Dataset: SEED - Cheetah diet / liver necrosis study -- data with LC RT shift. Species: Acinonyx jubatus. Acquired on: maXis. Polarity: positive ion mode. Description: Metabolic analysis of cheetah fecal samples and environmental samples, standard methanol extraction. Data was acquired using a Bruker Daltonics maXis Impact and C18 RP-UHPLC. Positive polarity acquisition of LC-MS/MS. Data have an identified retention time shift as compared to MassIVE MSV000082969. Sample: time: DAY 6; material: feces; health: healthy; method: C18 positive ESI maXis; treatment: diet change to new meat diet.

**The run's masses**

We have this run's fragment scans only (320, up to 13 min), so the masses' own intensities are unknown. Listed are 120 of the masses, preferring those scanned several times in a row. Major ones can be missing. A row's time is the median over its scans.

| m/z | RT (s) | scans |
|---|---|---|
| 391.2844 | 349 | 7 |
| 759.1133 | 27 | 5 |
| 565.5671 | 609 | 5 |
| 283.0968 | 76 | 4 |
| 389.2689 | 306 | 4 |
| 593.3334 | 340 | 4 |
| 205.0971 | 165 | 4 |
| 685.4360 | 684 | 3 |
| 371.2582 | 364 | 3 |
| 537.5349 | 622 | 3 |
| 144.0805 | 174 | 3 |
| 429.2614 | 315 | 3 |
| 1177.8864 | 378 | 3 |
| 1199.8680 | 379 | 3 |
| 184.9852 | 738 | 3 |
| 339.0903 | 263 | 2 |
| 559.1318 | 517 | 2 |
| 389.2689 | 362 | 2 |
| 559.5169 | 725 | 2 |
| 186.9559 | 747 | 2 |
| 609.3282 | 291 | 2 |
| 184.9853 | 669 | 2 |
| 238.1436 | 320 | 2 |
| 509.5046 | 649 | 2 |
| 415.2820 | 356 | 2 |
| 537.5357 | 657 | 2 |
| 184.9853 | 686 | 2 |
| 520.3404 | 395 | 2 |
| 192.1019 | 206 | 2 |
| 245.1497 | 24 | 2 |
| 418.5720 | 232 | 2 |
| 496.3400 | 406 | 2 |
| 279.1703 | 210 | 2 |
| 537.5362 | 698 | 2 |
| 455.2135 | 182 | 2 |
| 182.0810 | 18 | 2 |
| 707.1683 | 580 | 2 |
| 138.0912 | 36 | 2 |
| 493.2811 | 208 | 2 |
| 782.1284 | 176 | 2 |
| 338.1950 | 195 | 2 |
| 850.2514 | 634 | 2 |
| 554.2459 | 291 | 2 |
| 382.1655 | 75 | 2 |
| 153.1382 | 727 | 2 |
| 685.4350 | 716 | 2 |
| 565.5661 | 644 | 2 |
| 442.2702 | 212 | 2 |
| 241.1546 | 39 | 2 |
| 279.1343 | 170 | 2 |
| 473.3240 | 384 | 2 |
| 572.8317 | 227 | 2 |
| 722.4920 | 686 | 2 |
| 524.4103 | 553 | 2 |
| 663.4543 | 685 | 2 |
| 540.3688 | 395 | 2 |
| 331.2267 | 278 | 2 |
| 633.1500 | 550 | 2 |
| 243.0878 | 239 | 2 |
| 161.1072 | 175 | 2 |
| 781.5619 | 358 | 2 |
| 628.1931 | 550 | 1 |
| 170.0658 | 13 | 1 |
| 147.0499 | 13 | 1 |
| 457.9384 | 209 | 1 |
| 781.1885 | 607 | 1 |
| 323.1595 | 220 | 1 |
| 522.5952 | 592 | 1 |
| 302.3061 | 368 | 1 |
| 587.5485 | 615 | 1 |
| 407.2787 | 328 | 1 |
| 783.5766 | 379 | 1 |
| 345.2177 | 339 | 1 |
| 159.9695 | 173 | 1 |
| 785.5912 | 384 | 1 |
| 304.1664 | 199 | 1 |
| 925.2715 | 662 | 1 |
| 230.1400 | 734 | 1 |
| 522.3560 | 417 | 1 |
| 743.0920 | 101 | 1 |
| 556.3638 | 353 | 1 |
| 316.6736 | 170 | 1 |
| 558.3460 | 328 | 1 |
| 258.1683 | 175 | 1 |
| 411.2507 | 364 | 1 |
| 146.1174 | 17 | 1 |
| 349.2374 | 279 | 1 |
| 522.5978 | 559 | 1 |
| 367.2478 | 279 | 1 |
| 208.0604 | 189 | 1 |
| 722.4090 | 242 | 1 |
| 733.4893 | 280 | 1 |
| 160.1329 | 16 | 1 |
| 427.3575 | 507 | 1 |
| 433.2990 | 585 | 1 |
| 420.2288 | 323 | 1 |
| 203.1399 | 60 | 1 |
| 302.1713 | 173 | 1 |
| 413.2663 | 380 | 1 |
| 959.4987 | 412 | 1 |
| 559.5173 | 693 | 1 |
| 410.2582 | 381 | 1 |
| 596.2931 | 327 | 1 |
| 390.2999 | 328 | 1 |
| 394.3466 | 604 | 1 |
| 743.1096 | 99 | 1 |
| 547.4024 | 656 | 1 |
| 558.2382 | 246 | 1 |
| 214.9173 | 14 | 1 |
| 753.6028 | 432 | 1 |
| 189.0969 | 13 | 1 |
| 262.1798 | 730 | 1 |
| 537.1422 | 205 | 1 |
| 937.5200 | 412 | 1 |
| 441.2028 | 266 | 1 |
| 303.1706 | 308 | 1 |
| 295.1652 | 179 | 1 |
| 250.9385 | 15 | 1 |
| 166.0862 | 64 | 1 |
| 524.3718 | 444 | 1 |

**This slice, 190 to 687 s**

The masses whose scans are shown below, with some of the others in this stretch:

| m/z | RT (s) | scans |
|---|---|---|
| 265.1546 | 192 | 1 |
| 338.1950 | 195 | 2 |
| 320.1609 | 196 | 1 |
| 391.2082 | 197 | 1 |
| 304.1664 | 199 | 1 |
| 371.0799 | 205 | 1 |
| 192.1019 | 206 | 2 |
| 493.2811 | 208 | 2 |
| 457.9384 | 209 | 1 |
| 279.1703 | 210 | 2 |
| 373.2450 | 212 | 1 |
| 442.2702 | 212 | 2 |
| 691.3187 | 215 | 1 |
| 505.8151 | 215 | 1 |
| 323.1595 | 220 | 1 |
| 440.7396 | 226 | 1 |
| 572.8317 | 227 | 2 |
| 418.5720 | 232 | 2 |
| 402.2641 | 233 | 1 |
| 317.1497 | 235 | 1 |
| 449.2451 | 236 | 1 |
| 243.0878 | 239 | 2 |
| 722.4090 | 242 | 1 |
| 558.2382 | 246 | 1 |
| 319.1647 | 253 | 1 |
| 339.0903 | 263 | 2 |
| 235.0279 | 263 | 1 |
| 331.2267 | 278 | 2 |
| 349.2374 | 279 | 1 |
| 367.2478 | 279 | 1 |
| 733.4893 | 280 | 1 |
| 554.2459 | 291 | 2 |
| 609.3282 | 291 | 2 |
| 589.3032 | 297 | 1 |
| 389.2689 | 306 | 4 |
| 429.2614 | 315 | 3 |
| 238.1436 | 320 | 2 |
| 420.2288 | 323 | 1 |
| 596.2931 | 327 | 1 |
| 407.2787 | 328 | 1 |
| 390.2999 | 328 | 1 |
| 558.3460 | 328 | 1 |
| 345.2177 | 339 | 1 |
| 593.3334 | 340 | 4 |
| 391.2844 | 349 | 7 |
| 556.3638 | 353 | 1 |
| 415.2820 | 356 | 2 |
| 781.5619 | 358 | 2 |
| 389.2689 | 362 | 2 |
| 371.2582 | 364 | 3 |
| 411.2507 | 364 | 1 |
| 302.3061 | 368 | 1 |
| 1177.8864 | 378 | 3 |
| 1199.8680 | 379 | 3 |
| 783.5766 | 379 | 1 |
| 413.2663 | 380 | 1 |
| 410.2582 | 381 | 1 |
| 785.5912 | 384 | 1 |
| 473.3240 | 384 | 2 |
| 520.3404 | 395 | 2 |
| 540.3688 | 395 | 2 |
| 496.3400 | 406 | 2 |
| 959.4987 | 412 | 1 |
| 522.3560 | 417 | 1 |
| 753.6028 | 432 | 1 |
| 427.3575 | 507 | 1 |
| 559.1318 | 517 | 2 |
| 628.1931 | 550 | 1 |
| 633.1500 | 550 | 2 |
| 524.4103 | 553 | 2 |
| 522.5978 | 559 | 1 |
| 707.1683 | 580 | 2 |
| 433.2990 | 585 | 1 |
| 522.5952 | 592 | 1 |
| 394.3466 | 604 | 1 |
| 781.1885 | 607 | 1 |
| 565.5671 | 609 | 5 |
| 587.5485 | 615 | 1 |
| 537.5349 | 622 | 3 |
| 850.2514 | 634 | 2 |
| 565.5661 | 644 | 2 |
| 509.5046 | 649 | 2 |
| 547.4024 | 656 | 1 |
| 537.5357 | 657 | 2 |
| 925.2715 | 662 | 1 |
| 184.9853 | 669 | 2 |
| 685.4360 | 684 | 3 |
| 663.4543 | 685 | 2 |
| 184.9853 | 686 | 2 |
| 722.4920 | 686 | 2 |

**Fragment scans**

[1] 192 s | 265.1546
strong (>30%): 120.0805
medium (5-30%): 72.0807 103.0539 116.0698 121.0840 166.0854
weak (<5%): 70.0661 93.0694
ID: Ion C14H21N2O3+, likely [M+H]+ of C14H20N2O3; structure open. Likely class: Carboxylic acids and derivatives.
Chance of each structure for C14H20N2O3 [M+H]+: Valylphenylalanine, CC(C)C(N)C(=O)NC(Cc1ccccc1)C(=O)O 0.10; something else 0.90
Peak formulas, by exact mass: 72.0807 = C4H10N+; 103.0539 = C8H7+; 116.0698 = C5H10NO2+; 120.0805 = C8H10N+; 166.0854 = C9H12NO2+ loss of C5H9NO

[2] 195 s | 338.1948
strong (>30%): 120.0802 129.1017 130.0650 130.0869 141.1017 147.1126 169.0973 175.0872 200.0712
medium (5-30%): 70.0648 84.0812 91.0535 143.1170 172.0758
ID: Fragments with one fitting formula: 147.1126 C6H15N2O2+, 130.0869 C6H12NO2+, 130.0650 C9H8N+, 120.0802 C8H10N+, 91.0535 C7H7+, 84.0812 C5H10N+, 70.0648 C4H8N+. Commonly read as 130.0650 (indole methylene), 120.0802 (phenylalanine immonium), 91.0535 (benzyl or tropylium), though other structures fit.

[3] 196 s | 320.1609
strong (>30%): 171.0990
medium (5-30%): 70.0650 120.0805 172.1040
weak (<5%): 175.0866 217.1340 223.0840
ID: Ion formula C16H22N3O4+; adduct and structure open.

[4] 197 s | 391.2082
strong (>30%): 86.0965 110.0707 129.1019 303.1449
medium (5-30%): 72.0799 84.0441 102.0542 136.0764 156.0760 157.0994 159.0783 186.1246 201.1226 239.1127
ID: Fragments with one fitting formula: 156.0760 C6H10N3O2+, 110.0707 C5H8N3+, 102.0542 C4H8NO2+, 86.0965 C5H12N+, 84.0441 C4H6NO+. Commonly read as 110.0707 (histidine immonium), 86.0965 (leucine or isoleucine immonium), 84.0441 (glutamate or glutamine fragment), though other structures fit.

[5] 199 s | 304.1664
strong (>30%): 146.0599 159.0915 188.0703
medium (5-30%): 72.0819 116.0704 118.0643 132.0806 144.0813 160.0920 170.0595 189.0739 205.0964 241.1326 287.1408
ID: Tentatively Val-trp, CC(C)C(N)C(=O)NC(Cc1c[nH]c2ccccc12)C(=O)O or a related isomer (C16H21N3O3, [M+H]+). Likely class: Carboxylic acids and derivatives.
Peak formulas, by exact mass: 116.0704 = C5H10NO2+; 118.0643 = C8H8N+; 132.0806 = C9H10N+; 144.0813 = C10H10N+; 146.0599 = C9H8NO+; 159.0915 = C10H11N2+; 170.0595 = C11H8NO+; 188.0703 = C11H10NO2+; 205.0964 = C11H13N2O2+ loss of C5H9NO; 241.1326 = C15H17N2O+ loss of CH5NO2

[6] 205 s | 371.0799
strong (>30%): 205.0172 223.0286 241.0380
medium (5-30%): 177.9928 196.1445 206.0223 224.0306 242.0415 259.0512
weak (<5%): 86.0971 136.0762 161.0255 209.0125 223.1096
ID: Best ion formula, uncertain: C19H16ClN2O4+. A better scan would help confirm this.
Peak formulas, by exact mass: 136.0762 = C8H10NO+; 241.0380 = C10H10ClN2O3+

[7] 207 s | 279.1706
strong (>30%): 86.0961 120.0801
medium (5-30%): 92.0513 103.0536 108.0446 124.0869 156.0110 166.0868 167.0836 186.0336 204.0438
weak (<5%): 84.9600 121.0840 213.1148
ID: Tentatively H-Ile-Phe, CCC(C)C(N)C(=O)NC(Cc1ccccc1)C(=O)O or a related isomer (C15H22N2O3, [M+H]+). Likely class: Carboxylic acids and derivatives.
Chance of each structure for C15H22N2O3 [M+H]+: H-Ile-Phe, CCC(C)C(N)C(=O)NC(Cc1ccccc1)C(=O)O 0.27; H-Leu-Phe-OH, CC(C)CC(N)C(=O)NC(Cc1ccccc1)C(=O)O 0.07; something else 0.66
Peak formulas, by exact mass: 86.0961 = C5H12N+; 103.0536 = C8H7+; 108.0446 = C6H6NO+; 120.0801 = C8H10N+; 166.0868 = C9H12NO2+

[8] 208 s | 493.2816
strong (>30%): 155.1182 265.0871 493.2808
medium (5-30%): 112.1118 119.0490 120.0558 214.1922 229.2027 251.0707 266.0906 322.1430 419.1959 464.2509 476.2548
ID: Ion formula C28H37N4O4+; adduct and structure open.

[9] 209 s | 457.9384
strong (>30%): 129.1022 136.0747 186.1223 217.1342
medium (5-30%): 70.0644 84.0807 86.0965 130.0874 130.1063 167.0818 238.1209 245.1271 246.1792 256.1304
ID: Fragments with one fitting formula: 129.1022 C6H13N2O+, 86.0965 C5H12N+, 84.0807 C5H10N+, 70.0644 C4H8N+. Commonly read as 86.0965 (leucine or isoleucine immonium), 84.0807 (lysine or pipecolate immonium), 70.0644 (proline immonium), though other structures fit.

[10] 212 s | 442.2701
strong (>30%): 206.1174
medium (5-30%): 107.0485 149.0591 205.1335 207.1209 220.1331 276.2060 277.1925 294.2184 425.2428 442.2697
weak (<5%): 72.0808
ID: Ion C25H36N3O4+, likely [M+H]+ of C25H35N3O4; structure open. Likely class: Phenols.
Chance of each structure for C25H35N3O4 [M+H]+: NCCCCN(CCCNC(=O)CCc1ccc(O)cc1)C(=O)CCc1ccc(O)cc1 (in silico) 0.11; O=C(CCc1ccc(O)cc1)NCCCCNCCCNC(=O)CCc1ccc(O)cc1 (in silico) 0.05; something else 0.84
Peak formulas, by exact mass: 72.0808 = C4H10N+; 107.0485 = C7H7O+; 149.0591 = C9H9O2+; 205.1335 = C12H17N2O+; 206.1174 = C12H16NO2+; 220.1331 = C13H18NO2+; 276.2060 = C16H26N3O+; 294.2184 = C16H28N3O2+; 425.2428 = C25H33N2O4+ loss of NH3; 442.2697 = C25H36N3O4+ precursor

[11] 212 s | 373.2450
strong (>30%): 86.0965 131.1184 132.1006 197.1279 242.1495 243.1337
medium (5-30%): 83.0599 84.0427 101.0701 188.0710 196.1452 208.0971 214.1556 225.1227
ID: Tentatively Gln-Leu-Ile, CCC(C)C(NC(=O)C(CC(C)C)NC(=O)C(N)CCC(N)=O)C(=O)O or a related isomer (C17H32N4O5, [M+H]+).
Peak formulas, by exact mass: 83.0599 = C4H7N2+; 86.0965 = C5H12N+; 101.0701 = C4H9N2O+; 131.1184 = C6H15N2O+; 188.0710 = C11H10NO2+; 197.1279 = C10H17N2O2+; 214.1556 = C10H20N3O2+; 225.1227 = C11H17N2O3+; 242.1495 = C11H20N3O3+; 243.1337 = C11H19N2O4+

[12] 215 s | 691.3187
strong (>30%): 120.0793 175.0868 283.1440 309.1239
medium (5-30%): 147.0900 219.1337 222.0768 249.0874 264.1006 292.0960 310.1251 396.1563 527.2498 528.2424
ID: Best ion formula, uncertain: C33H47N4O12+.
Peak formulas, by exact mass: 175.0868 = C10H11N2O+; 219.1337 = C9H19N2O4+; 222.0768 = C11H12NO4+; 249.0874 = C12H13N2O4+; 283.1440 = C17H19N2O2+; 292.0960 = C18H14NO3+; 309.1239 = C18H17N2O3+; 528.2424 = C25H38NO11+

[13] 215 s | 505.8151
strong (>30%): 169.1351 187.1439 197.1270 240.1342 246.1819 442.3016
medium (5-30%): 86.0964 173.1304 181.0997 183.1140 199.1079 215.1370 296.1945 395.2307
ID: Fragments with one fitting formula: 86.0964 C5H12N+. Commonly read as 86.0964 (leucine or isoleucine immonium), though other structures fit.

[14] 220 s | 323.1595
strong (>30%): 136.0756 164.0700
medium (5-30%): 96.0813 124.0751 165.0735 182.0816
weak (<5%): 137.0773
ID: Best ion formula, uncertain: C16H23N2O5+.
Peak formulas, by exact mass: 96.0813 = C6H10N+; 124.0751 = C7H10NO+; 136.0756 = C8H10NO+; 164.0700 = C9H10NO2+; 182.0816 = C9H12NO3+

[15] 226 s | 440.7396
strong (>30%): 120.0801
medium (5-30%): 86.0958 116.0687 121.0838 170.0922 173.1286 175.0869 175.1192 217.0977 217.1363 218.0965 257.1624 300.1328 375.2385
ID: Fragments with one fitting formula: 173.1286 C8H17N2O2+, 170.0922 C7H12N3O2+, 120.0801 C8H10N+, 86.0958 C5H12N+. Commonly read as 120.0801 (phenylalanine immonium), though other structures fit.

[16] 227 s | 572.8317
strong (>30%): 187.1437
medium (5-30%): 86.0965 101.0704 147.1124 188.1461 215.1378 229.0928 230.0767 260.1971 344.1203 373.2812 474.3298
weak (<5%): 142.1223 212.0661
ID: Fragments with one fitting formula: 147.1124 C6H15N2O2+, 101.0704 C4H9N2O+, 86.0965 C5H12N+.

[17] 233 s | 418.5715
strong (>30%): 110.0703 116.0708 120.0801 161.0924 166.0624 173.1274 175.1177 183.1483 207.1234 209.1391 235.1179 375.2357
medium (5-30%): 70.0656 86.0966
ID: Fragments with one fitting formula: 120.0801 C8H10N+, 116.0708 C5H10NO2+, 86.0966 C5H12N+, 70.0656 C4H8N+. Commonly read as 120.0801 (phenylalanine immonium), 86.0966 (leucine or isoleucine immonium), 70.0656 (proline immonium), though other structures fit.

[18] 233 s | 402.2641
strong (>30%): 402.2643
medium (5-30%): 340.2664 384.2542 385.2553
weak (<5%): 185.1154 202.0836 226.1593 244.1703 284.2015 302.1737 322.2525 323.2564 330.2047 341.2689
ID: Ion C24H36NO4+, likely [M+H]+ of C24H35NO4; structure open.
Peak formulas, by exact mass: 226.1593 = C16H20N+; 244.1703 = C16H22NO+; 284.2015 = C19H26NO+; 302.1737 = C18H24NO3+; 322.2525 = C23H32N+ loss of CH4O4; 330.2047 = C20H28NO3+ loss of C4H8O; 384.2542 = C24H34NO3+ loss of H2O; 402.2643 = C24H36NO4+ precursor

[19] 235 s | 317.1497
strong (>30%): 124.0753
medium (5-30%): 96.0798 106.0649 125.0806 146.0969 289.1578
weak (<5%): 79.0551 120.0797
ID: Fragments with one fitting formula: 146.0969 C10H12N+, 106.0649 C7H8N+.

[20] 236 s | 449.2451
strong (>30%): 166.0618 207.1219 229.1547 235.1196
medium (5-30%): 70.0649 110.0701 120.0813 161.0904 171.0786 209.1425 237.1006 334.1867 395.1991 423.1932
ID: Probably not a sample metabolite as such: magnesium adduct ion, MgC17H37N4O8+.

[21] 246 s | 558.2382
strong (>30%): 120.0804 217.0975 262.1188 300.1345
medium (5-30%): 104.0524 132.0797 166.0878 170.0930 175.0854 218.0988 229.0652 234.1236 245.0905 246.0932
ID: Likely CSCCC(NC(=O)C(CC(N)=O)NC(=O)C(N)Cc1ccccc1)C(=O)NC(Cc1ccccc1)C(=O)O or a close isomer (C27H35N5O6S, [M+H]+). Likely class: Polypeptides.
Peak formulas, by exact mass: 104.0524 = C4H10NS+; 120.0804 = C8H10N+; 132.0797 = C9H10N+; 170.0930 = C7H12N3O2+; 175.0854 = C8H9N5+•; 217.0975 = C12H13N2O2+; 229.0652 = C17H9O+; 234.1236 = C12H16N3O2+; 262.1188 = C13H16N3O3+

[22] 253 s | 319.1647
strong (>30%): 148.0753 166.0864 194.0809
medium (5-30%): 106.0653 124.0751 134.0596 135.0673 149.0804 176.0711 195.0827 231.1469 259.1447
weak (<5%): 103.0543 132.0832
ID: Ion C17H23N2O4+, likely [M+H]+ of C17H22N2O4; structure open.
Peak formulas, by exact mass: 106.0653 = C7H8N+; 124.0751 = C7H10NO+; 134.0596 = C8H8NO+; 148.0753 = C9H10NO+; 166.0864 = C9H12NO2+; 176.0711 = C10H10NO2+; 194.0809 = C10H12NO3+; 259.1447 = C15H19N2O2+ loss of C2H4O2

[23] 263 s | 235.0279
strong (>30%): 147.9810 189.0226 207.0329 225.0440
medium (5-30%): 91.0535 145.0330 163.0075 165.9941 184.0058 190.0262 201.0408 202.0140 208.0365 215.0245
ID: Reads as siloxane background ion.

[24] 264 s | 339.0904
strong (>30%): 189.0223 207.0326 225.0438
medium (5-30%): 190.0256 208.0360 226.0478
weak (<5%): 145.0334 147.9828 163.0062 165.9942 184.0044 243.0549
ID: Reads as siloxane background ion.

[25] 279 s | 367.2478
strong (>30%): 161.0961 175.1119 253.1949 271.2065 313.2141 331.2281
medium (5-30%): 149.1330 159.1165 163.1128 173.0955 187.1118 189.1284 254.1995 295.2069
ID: Tentatively Cortolone, CC12CCC(O)CC1CCC1C2C(=O)CC2(C)C1CCC2(O)C(O)CO (C21H34O5, [M+H]+). Likely class: Steroids and steroid derivatives.
Chance of each structure for C21H34O5 [M+H]+: Cortolone, CC12CCC(O)CC1CCC1C2C(=O)CC2(C)C1CCC2(O)C(O)CO 0.55; something else 0.45
Peak formulas, by exact mass: 149.1330 = C11H17+; 159.1165 = C12H15+; 161.0961 = C11H13O+; 173.0955 = C12H13O+; 175.1119 = C12H15O+; 187.1118 = C13H15O+; 253.1949 = C19H25+; 271.2065 = C19H27O+

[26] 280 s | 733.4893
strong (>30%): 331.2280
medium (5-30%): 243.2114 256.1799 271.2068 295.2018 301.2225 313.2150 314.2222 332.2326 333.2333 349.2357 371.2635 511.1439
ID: Comes out with scan 25, and together they fit one molecule, C21H34O5, as [M+H]+ there and [2M+H]+ here. That would make the ion C42H69O10+.
Peak formulas, by exact mass: 243.2114 = C18H27+; 313.2150 = C21H29O2+; 331.2280 = C21H31O3+; 349.2357 = C21H33O4+

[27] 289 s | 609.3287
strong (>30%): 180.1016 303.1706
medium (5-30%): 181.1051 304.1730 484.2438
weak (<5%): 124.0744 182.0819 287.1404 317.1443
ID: Ion C33H45N4O7+, likely [M+H]+ of C33H44N4O7; structure open. Likely class: Tetrapyrroles and derivatives.
Peak formulas, by exact mass: 180.1016 = C10H14NO2+; 182.0819 = C9H12NO3+; 303.1706 = C17H23N2O3+; 317.1443 = C12H21N4O6+; 484.2438 = C26H34N3O6+

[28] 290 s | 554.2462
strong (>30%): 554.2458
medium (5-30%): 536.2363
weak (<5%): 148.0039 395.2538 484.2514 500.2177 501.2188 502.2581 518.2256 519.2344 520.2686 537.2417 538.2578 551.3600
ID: Ranked ion formulas (unconfirmed): C30H34F2N3O5+, score 0.17. Precursor loses H2O to 536.2363, 2 H2O to 518.2256.

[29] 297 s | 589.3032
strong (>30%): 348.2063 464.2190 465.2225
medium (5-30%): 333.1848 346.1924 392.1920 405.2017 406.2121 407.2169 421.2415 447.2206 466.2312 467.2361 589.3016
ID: Ion C33H41N4O6+, likely [M+H]+ of C33H40N4O6; structure open. Likely class: Tetrapyrroles and derivatives.
Chance of each structure for C33H40N4O6 [M+H]+: CC=C1C(=CC2=NC(=Cc3[nH]c(CC4NC(=O)C(CC)=C4C)c(C)c3CCC(=O)O)C(CCC(=O)O)=C2C)NC(=O)C1C (in silico) 0.13; something else 0.87
Peak formulas, by exact mass: 333.1848 = C23H25O2+; 348.2063 = C22H26N3O+; 405.2017 = C21H29N2O6+; 406.2121 = C24H28N3O3+; 421.2415 = C30H31NO+•; 447.2206 = C31H29NO2+•; 466.2312 = C26H32N3O5+; 589.3016 = C33H41N4O6+ precursor

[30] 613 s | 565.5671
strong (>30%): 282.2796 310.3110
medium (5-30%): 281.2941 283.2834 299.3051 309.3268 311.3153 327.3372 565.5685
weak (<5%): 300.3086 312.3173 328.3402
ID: Likely N-[2-(hexadecanoylamino)ethyl]octadecanamide, CCCCCCCCCCCCCCCCCC(=O)NCCNC(=O)CCCCCCCCCCCCCCC or a close isomer (C36H72N2O2, [M+H]+). Likely class: Fatty Acyls.
Peak formulas, by exact mass: 281.2941 = C18H37N2+; 282.2796 = C18H36NO+; 299.3051 = C18H39N2O+; 309.3268 = C20H41N2+; 310.3110 = C20H40NO+; 327.3372 = C20H43N2O+; 565.5685 = C36H73N2O2+ precursor

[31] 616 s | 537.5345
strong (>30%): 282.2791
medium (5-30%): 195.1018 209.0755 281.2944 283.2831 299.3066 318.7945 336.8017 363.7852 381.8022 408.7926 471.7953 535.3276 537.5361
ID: Tentatively N-[2-(hexadecanoylamino)ethyl]hexadecanamide, CCCCCCCCCCCCCCCC(=O)NCCNC(=O)CCCCCCCCCCCCCCC or a related isomer (C34H68N2O2, [M+H]+). Likely class: Fatty Acyls.
Peak formulas, by exact mass: 281.2944 = C18H37N2+; 282.2791 = C18H36NO+; 299.3066 = C18H39N2O+; 537.5361 = C34H69N2O2+ precursor

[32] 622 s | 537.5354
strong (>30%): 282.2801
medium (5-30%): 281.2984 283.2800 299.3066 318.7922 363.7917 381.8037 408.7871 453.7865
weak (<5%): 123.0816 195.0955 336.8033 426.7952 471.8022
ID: Tentatively N-[2-(hexadecanoylamino)ethyl]hexadecanamide, CCCCCCCCCCCCCCCC(=O)NCCNC(=O)CCCCCCCCCCCCCCC or a related isomer (C34H68N2O2, [M+H]+). Likely class: Fatty Acyls.
Peak formulas, by exact mass: 282.2801 = C18H36NO+; 299.3066 = C18H39N2O+

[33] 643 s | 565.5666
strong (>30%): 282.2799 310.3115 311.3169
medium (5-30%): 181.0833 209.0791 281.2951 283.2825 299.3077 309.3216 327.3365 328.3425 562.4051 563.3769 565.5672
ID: Likely N-[2-(hexadecanoylamino)ethyl]octadecanamide, CCCCCCCCCCCCCCCCCC(=O)NCCNC(=O)CCCCCCCCCCCCCCC or a close isomer (C36H72N2O2, [M+H]+). Likely class: Fatty Acyls.
Peak formulas, by exact mass: 281.2951 = C18H37N2+; 282.2799 = C18H36NO+; 310.3115 = C20H40NO+; 327.3365 = C20H43N2O+; 565.5672 = C36H73N2O2+ precursor

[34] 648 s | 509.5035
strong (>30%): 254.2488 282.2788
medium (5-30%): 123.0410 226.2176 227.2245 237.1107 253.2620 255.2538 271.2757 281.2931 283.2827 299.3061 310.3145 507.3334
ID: Tentatively N-[2-(tetradecanoylamino)ethyl]hexadecanamide, CCCCCCCCCCCCCCCC(=O)NCCNC(=O)CCCCCCCCCCCCC or a related isomer (C32H64N2O2, [M+H]+). A better scan would help confirm this.
Peak formulas, by exact mass: 254.2488 = C16H32NO+; 282.2788 = C18H36NO+; 299.3061 = C18H39N2O+

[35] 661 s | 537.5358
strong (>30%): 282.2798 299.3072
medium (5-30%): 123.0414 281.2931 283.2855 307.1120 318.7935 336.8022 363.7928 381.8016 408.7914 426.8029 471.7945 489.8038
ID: Tentatively N-[2-(hexadecanoylamino)ethyl]hexadecanamide, CCCCCCCCCCCCCCCC(=O)NCCNC(=O)CCCCCCCCCCCCCCC or a related isomer (C34H68N2O2, [M+H]+).

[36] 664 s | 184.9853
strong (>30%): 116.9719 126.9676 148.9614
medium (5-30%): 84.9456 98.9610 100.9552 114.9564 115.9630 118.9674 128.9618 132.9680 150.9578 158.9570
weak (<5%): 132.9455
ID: Reads as inorganic or metal-containing ion.

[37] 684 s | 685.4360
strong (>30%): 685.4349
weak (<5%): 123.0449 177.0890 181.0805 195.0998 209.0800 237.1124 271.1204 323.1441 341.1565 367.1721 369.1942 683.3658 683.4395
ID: Best ion formula, uncertain: C42H63NaO4P+. A better scan would help confirm this.

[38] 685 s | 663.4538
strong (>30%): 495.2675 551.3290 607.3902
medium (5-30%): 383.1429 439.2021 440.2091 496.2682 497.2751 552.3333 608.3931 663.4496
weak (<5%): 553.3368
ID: Tris(2,4-di-tert-butylphenyl)phosphate, C42H63O4P, [M+H]+, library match (level 2). SMILES CC(C)(C)c1ccc(OP(=O)(Oc2ccc(C(C)(C)C)cc2C(C)(C)C)Oc2ccc(C(C)(C)C)cc2C(C)(C)C)c(C(C)(C)C)c1 No standard was run, so an isomer is possible. Compound class: Organic phosphoric acids and derivatives.
Peak formulas, by exact mass: 439.2021 = C26H32O4P+; 440.2091 = C26H33O4P+•; 495.2675 = C30H40O4P+; 551.3290 = C34H48O4P+; 607.3902 = C38H56O4P+ loss of C4H8; 663.4496 = C42H64O4P+ precursor

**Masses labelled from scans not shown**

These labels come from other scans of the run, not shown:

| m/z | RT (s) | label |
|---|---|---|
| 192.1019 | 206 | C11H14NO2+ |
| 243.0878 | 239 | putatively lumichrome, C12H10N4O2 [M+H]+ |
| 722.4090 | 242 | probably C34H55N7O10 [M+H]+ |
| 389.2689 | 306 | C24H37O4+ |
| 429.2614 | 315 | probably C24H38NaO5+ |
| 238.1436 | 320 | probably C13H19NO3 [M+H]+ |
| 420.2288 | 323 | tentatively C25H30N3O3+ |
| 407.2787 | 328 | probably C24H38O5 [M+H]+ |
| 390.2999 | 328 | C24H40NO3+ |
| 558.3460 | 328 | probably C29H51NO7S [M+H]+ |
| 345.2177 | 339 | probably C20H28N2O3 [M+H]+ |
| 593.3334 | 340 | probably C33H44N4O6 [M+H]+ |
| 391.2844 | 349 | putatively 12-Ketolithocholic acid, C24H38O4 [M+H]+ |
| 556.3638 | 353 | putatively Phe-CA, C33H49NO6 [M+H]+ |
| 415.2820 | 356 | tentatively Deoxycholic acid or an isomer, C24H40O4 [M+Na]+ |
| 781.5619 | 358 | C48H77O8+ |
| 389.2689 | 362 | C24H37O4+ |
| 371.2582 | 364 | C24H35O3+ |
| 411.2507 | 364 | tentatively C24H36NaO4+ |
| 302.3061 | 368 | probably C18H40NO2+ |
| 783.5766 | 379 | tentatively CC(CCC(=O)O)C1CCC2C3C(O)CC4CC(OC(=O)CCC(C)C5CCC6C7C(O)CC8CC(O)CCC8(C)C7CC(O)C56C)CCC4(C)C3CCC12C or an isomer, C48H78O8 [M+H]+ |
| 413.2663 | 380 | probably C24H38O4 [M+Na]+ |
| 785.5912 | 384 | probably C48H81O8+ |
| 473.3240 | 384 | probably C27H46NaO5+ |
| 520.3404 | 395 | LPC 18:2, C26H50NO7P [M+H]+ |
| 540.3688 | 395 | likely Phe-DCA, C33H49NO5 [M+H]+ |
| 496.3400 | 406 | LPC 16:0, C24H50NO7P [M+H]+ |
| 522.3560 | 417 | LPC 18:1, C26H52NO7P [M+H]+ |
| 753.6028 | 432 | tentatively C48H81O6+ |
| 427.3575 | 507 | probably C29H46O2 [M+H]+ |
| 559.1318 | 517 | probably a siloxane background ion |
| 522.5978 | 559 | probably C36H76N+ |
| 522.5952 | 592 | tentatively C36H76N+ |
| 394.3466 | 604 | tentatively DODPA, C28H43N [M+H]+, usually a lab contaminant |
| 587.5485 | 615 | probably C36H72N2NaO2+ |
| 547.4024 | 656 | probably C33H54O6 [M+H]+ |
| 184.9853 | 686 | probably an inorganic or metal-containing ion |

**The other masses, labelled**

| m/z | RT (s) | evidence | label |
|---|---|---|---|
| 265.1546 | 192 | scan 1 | probably C14H20N2O3 [M+H]+ |
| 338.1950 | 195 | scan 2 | unlabelled |
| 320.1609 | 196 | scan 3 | probably C16H22N3O4+ |
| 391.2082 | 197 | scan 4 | unlabelled |
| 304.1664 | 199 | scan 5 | tentatively Val-trp or an isomer, C16H21N3O3 [M+H]+ |
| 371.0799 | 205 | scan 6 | tentatively C19H16ClN2O4+ |
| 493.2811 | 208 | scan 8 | probably C28H37N4O4+ |
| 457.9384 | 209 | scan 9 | unlabelled |
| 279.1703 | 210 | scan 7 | tentatively H-Ile-Phe or an isomer, C15H22N2O3 [M+H]+ |
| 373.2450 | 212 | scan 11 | tentatively Gln-Leu-Ile or an isomer, C17H32N4O5 [M+H]+ |
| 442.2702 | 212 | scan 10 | probably C25H35N3O4 [M+H]+ |
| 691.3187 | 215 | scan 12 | tentatively C33H47N4O12+ |
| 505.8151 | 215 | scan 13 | unlabelled |
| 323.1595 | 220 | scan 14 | tentatively C16H23N2O5+ |
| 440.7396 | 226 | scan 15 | unlabelled |
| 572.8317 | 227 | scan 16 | unlabelled |
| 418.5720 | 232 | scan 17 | unlabelled |
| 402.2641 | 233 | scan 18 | probably C24H35NO4 [M+H]+ |
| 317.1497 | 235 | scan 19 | unlabelled |
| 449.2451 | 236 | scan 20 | probably a magnesium adduct ion |
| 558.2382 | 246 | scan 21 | likely CSCCC(NC(=O)C(CC(N)=O)NC(=O)C(N)Cc1ccccc1)C(=O)NC(Cc1ccccc1)C(=O)O or an isomer, C27H35N5O6S [M+H]+ |
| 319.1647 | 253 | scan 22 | probably C17H22N2O4 [M+H]+ |
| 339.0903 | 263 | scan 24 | probably a siloxane background ion |
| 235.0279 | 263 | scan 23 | probably a siloxane background ion |
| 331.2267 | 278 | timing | probably [M+H-2H2O]+ of the molecule that gives 367.2478 (tentatively Cortolone) |
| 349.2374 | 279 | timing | probably [M+H-H2O]+ of the molecule that gives 367.2478 (tentatively Cortolone) |
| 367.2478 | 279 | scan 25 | tentatively Cortolone, C21H34O5 [M+H]+ |
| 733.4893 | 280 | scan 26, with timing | probably [2M+H]+ of the molecule that gives 367.2478 (tentatively Cortolone) |
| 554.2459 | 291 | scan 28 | unlabelled |
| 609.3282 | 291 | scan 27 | probably C33H44N4O7 [M+H]+ |
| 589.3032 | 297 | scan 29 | probably C33H40N4O6 [M+H]+ |
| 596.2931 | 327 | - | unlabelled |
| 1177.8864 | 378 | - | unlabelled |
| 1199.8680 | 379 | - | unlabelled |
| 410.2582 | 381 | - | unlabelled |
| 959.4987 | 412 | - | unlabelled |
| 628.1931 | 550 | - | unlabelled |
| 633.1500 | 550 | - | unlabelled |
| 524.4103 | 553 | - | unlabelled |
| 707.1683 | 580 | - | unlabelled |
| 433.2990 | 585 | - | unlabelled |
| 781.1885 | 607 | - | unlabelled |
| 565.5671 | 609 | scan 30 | likely N-[2-(hexadecanoylamino)ethyl]octadecanamide or an isomer, C36H72N2O2 [M+H]+, usually a lab contaminant |
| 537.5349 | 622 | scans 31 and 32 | tentatively N-[2-(hexadecanoylamino)ethyl]hexadecanamide or an isomer, C34H68N2O2 [M+H]+, usually a lab contaminant |
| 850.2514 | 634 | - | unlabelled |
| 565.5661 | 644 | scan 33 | likely N-[2-(hexadecanoylamino)ethyl]octadecanamide or an isomer, C36H72N2O2 [M+H]+, usually a lab contaminant |
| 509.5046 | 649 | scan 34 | tentatively N-[2-(tetradecanoylamino)ethyl]hexadecanamide or an isomer, C32H64N2O2 [M+H]+, usually a lab contaminant |
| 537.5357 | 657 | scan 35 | tentatively N-[2-(hexadecanoylamino)ethyl]hexadecanamide or an isomer, C34H68N2O2 [M+H]+, usually a lab contaminant |
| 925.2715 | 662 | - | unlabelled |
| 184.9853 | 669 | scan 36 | probably an inorganic or metal-containing ion |
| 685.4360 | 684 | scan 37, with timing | probably [M+Na]+ of the molecule that gives 663.4543 (putatively Tris(2,4-di-tert-butylphenyl)phosphate), usually a lab contaminant |
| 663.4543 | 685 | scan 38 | putatively Tris(2,4-di-tert-butylphenyl)phosphate, C42H63O4P [M+H]+, usually a lab contaminant |
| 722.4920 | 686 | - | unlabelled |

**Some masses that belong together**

- At 279 s, 4 masses probably come from one molecule, tentatively Cortolone (C21H34O5): 367.2478 [M+H]+, 349.2374 [M+H-H2O]+, 331.2267 [M+H-2H2O]+ and 733.4893 [2M+H]+.
- At 685 s, 2 masses probably come from one molecule, putatively Tris(2,4-di-tert-butylphenyl)phosphate (C42H63O4P), usually a lab contaminant: 663.4543 [M+H]+ and 685.4360 [M+Na]+.